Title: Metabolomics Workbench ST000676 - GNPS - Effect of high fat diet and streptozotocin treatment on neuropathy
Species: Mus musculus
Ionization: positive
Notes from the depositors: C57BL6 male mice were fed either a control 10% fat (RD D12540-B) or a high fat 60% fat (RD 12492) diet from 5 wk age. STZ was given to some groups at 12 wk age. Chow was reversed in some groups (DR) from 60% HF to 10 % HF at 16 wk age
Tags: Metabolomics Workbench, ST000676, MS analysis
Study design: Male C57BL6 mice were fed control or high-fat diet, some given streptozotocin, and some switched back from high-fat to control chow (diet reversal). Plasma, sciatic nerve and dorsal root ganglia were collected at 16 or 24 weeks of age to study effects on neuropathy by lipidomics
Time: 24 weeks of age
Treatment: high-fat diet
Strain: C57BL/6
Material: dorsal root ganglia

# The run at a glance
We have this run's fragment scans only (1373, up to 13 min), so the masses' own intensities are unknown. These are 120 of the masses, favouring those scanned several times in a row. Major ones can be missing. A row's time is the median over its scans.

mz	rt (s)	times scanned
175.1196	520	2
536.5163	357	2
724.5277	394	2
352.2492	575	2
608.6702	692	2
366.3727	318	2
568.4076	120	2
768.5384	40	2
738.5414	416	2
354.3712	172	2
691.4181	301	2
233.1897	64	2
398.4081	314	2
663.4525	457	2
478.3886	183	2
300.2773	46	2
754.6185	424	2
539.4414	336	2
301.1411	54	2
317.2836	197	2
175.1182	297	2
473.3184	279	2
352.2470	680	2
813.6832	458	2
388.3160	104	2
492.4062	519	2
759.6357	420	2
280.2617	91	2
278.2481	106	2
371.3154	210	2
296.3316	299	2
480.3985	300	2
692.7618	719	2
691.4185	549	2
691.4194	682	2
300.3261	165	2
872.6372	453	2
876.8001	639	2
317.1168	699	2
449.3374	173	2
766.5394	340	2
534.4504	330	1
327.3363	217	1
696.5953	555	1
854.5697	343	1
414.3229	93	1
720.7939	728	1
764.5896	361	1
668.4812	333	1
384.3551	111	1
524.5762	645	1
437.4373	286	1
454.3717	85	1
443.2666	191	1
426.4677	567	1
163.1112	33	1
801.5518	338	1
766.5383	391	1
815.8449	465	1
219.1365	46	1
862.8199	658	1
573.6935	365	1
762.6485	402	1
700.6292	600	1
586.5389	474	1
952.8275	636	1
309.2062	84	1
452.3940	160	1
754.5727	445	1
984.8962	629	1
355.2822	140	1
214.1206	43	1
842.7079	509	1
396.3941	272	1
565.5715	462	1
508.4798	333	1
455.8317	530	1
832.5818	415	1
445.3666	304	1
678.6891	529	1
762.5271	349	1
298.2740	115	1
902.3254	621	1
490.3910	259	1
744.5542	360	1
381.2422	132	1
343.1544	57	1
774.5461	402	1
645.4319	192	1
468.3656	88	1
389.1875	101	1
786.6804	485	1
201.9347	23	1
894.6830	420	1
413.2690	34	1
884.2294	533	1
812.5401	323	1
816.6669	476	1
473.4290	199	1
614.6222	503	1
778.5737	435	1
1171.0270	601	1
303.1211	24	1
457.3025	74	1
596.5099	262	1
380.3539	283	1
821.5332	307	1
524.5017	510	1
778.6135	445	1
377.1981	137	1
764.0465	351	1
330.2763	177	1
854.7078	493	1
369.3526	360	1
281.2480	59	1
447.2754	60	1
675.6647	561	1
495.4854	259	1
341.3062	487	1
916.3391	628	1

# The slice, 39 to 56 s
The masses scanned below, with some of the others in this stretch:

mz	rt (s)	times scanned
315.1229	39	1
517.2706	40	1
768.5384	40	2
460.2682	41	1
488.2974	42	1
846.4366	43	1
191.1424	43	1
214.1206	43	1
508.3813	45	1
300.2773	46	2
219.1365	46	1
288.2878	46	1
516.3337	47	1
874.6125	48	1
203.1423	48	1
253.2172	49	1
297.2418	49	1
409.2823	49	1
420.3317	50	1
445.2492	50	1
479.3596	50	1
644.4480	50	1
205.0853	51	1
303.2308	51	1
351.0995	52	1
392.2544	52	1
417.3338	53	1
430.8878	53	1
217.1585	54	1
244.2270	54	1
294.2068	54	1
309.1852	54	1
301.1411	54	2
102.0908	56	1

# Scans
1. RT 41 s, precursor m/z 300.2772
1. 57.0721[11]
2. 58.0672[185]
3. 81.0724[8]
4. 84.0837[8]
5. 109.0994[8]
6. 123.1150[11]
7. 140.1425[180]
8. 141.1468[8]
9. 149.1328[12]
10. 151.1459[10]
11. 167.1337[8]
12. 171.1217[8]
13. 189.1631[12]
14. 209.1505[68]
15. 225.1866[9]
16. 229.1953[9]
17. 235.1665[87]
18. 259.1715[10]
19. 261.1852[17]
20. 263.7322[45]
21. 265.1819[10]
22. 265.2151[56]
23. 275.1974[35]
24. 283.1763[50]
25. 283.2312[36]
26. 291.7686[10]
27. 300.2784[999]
Unknown.

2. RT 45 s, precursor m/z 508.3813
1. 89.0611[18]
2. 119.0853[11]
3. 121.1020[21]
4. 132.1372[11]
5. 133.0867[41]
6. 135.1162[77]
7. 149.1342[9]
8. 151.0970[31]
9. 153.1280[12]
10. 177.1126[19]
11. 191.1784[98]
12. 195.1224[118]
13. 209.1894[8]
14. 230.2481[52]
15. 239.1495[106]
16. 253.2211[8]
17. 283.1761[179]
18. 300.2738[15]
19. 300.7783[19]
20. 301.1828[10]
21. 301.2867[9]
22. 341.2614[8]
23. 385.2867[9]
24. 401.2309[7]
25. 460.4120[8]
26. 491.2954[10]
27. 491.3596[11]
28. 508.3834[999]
Fragments with one fitting formula: 153.1280 C10H17O+, 135.1162 C10H15+, 133.0867 C6H13O3+, 121.1020 C9H13+, 119.0853 C9H11+. Candidate ion formulas, none certain: C26H54NO8+, score 0.12.

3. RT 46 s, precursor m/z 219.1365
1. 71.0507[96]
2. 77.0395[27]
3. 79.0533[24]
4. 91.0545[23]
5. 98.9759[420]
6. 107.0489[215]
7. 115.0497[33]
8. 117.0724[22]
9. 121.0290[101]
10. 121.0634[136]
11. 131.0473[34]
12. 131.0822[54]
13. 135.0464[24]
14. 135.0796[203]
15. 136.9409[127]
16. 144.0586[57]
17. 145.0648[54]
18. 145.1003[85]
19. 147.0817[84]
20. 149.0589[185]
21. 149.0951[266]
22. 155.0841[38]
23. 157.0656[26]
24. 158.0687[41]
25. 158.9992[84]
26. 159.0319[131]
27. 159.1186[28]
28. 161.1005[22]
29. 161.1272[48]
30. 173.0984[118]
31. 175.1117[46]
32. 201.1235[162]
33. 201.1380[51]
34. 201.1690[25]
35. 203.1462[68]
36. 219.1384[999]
Ion formula C14H19O2+; adduct and structure open. This scan alone may not settle the call.

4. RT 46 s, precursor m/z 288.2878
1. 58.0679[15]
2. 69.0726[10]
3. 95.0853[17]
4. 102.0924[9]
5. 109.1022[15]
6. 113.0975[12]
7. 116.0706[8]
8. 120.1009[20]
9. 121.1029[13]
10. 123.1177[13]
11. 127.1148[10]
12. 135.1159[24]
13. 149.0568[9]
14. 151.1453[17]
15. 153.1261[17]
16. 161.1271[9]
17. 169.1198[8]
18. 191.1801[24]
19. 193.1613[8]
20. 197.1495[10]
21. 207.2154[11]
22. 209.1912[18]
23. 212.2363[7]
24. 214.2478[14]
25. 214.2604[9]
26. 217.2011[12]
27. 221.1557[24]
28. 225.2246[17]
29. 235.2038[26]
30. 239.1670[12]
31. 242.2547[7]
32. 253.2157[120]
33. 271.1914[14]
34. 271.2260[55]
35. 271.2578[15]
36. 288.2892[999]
Fragments with one fitting formula: 120.1009 C5H14NO2+.

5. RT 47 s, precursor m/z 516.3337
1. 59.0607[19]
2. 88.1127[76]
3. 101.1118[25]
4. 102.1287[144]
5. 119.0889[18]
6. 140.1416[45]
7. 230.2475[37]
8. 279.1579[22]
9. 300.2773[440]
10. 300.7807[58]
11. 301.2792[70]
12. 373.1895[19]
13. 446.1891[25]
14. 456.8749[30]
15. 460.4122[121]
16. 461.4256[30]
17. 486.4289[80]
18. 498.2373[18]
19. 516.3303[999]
Fragments with one fitting formula: 102.1287 C6H16N+, 88.1127 C5H14N+.

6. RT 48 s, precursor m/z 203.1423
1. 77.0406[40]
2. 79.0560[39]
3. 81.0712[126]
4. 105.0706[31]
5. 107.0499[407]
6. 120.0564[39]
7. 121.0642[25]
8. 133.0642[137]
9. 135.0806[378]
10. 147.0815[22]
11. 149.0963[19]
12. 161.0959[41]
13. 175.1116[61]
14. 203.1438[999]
Ion formula C14H19O+; adduct and structure open. (p = 1.00).
Assigned peaks:
105.0706 = C8H9+ loss of C6H10O
107.0499 = C7H7O+ loss of C7H12
121.0642 = C8H9O+ loss of C6H10
133.0642 = C9H9O+ loss of C5H10
135.0806 = C9H11O+ loss of C5H8
149.0963 = C10H13O+ loss of C4H6
161.0959 = C11H13O+ loss of C3H6
175.1116 = C12H15O+ loss of C2H4
203.1438 = C14H19O+ (precursor)

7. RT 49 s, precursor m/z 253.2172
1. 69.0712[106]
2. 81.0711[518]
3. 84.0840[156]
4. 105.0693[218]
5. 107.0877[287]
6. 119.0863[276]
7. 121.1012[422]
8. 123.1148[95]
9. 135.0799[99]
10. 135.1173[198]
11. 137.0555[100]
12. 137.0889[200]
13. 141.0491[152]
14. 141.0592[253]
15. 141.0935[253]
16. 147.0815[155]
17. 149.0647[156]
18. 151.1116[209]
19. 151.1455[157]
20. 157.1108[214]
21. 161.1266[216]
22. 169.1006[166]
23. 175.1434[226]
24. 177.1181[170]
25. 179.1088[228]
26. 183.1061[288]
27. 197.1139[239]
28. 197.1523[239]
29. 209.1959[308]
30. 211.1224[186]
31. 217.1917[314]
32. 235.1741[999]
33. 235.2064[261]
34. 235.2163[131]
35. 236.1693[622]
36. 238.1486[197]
Neutral losses: H2O to 235.2064. Fragments with one fitting formula: 135.1173 C10H15+, 121.1012 C9H13+.

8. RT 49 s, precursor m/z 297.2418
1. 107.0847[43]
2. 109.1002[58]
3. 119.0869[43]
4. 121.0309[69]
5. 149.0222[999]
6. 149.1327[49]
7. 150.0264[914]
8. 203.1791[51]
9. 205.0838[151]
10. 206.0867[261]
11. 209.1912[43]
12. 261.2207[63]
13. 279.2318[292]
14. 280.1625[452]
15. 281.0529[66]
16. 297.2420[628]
Best ion formula, uncertain: C18H33O3+. This ion alone may not settle the call.

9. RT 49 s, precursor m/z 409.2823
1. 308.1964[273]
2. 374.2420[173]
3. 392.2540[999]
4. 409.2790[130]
Best ion formula, uncertain: C21H37N4O4+. (p = 0.89).
Candidates for C21H33N3O4 [M+NH4]+, with the chance of each:
CC(C)(C)C(=O)Nc1cc(NC(=O)C(C)(C)C)c(O)c(NC(=O)C(C)(C)C)c1 (in silico) (17%)
none of these (83%)
Assigned peaks:
308.1964 = C16H26N3O3+ loss of C5H11NO
374.2420 = C21H32N3O3+ loss of H2O + NH3
392.2540 = C21H34N3O4+ loss of NH3
409.2790 = C21H37N4O4+ (precursor)

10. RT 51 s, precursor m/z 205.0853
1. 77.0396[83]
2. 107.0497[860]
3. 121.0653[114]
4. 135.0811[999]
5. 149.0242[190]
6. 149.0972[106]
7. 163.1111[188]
Ion formula C12H13O3+; adduct and structure open. (p = 0.94).
Assigned peaks:
107.0497 = C7H7O+ loss of C5H6O2
121.0653 = C8H9O+ loss of C4H4O2
135.0811 = C9H11O+ loss of C3H2O2
149.0242 = C8H5O3+ loss of C4H8

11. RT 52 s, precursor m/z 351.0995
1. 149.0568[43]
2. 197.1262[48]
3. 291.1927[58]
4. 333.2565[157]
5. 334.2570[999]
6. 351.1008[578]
Best ion formula, uncertain: C19H20KO4+. This ion alone may not settle the call.

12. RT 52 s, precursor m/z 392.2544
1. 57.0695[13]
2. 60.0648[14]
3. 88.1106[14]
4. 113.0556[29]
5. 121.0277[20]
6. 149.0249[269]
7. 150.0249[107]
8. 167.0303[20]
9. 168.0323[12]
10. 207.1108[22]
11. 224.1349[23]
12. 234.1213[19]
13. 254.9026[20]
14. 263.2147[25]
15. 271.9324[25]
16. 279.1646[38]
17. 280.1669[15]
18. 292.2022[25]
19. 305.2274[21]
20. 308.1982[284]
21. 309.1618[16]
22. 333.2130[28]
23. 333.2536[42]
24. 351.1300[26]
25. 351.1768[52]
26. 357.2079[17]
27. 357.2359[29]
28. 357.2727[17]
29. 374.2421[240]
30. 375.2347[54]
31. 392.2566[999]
Ion formula C21H34N3O4+; adduct and structure open. This scan alone may not settle the call.

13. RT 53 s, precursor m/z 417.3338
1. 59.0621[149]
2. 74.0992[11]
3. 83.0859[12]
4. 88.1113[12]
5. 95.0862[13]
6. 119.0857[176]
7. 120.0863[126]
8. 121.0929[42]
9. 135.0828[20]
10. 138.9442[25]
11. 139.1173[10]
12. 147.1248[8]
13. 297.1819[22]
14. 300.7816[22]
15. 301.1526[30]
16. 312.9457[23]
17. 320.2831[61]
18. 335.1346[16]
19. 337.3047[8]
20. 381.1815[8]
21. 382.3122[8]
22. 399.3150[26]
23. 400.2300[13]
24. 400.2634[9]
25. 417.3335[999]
Fragments with one fitting formula: 119.0857 C9H11+, 95.0862 C7H11+, 88.1113 C5H14N+, 83.0859 C6H11+.

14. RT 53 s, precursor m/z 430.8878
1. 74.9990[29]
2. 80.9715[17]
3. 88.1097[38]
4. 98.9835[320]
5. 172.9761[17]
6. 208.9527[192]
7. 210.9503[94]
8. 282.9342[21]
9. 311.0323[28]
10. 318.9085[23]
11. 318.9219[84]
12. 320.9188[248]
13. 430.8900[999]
Reads as inorganic or metal-containing ion. (p = 0.80)

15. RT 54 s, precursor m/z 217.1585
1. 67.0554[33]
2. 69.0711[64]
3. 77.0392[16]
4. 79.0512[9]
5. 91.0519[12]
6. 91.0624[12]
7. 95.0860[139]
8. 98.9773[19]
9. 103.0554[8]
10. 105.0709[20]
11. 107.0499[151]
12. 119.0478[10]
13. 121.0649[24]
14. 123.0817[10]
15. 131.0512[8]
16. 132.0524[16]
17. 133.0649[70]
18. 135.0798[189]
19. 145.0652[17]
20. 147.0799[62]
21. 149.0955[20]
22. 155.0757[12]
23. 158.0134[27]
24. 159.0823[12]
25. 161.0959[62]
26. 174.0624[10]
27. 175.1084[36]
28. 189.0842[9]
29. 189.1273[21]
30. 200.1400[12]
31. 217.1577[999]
Ion formula C15H21O+; adduct and structure open. May be an in-source fragment. (p = 1.00).
Assigned peaks:
77.0392 = C6H5+ loss of C9H16O
95.0860 = C7H11+ loss of C8H10O
107.0499 = C7H7O+ loss of C8H14
121.0649 = C8H9O+ loss of C7H12
133.0649 = C9H9O+ loss of C6H12
135.0798 = C9H11O+ loss of C6H10
145.0652 = C10H9O+ loss of C5H12
147.0799 = C10H11O+ loss of C5H10
149.0955 = C10H13O+ loss of C5H8
161.0959 = C11H13O+ loss of C4H8
189.1273 = C13H17O+ loss of C2H4
217.1577 = C15H21O+ (precursor)

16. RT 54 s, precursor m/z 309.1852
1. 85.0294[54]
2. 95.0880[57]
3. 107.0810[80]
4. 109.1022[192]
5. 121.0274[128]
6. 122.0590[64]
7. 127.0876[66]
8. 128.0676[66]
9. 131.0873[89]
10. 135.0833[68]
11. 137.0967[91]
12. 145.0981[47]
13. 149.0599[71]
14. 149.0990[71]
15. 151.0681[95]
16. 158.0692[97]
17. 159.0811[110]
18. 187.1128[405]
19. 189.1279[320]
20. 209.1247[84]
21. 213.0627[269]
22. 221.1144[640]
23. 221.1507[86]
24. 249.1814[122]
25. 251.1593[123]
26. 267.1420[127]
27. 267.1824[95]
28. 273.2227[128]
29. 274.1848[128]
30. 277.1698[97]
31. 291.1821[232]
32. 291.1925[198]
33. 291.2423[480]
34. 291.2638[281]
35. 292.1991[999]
Fragments with one fitting formula: 137.0967 C9H13O+, 107.0810 C3H11N2O2+, 85.0294 C4H5O2+.

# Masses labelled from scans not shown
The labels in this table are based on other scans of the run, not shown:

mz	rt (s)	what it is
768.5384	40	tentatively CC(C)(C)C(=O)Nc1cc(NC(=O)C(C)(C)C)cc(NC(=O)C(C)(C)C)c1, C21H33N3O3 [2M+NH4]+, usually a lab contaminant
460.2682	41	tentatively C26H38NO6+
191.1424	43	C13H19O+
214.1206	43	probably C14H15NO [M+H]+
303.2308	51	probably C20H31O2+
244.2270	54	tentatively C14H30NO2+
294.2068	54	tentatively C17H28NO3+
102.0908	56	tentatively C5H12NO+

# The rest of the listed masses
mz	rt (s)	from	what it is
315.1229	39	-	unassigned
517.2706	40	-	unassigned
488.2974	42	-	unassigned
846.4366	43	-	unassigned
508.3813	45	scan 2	unassigned
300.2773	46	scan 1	unassigned
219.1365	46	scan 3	probably C14H19O2+
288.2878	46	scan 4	unassigned
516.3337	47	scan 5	unassigned
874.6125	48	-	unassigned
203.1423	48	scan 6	C14H19O+
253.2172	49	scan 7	unassigned
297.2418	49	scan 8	tentatively C18H33O3+
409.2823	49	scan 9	tentatively C21H37N4O4+
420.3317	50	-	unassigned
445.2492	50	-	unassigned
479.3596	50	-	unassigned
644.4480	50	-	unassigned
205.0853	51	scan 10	C12H13O3+
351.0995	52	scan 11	tentatively C19H20KO4+
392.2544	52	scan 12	probably C21H34N3O4+
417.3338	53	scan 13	unassigned
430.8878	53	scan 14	probably an inorganic or metal-containing ion
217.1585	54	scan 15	C15H21O+
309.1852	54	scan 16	unassigned
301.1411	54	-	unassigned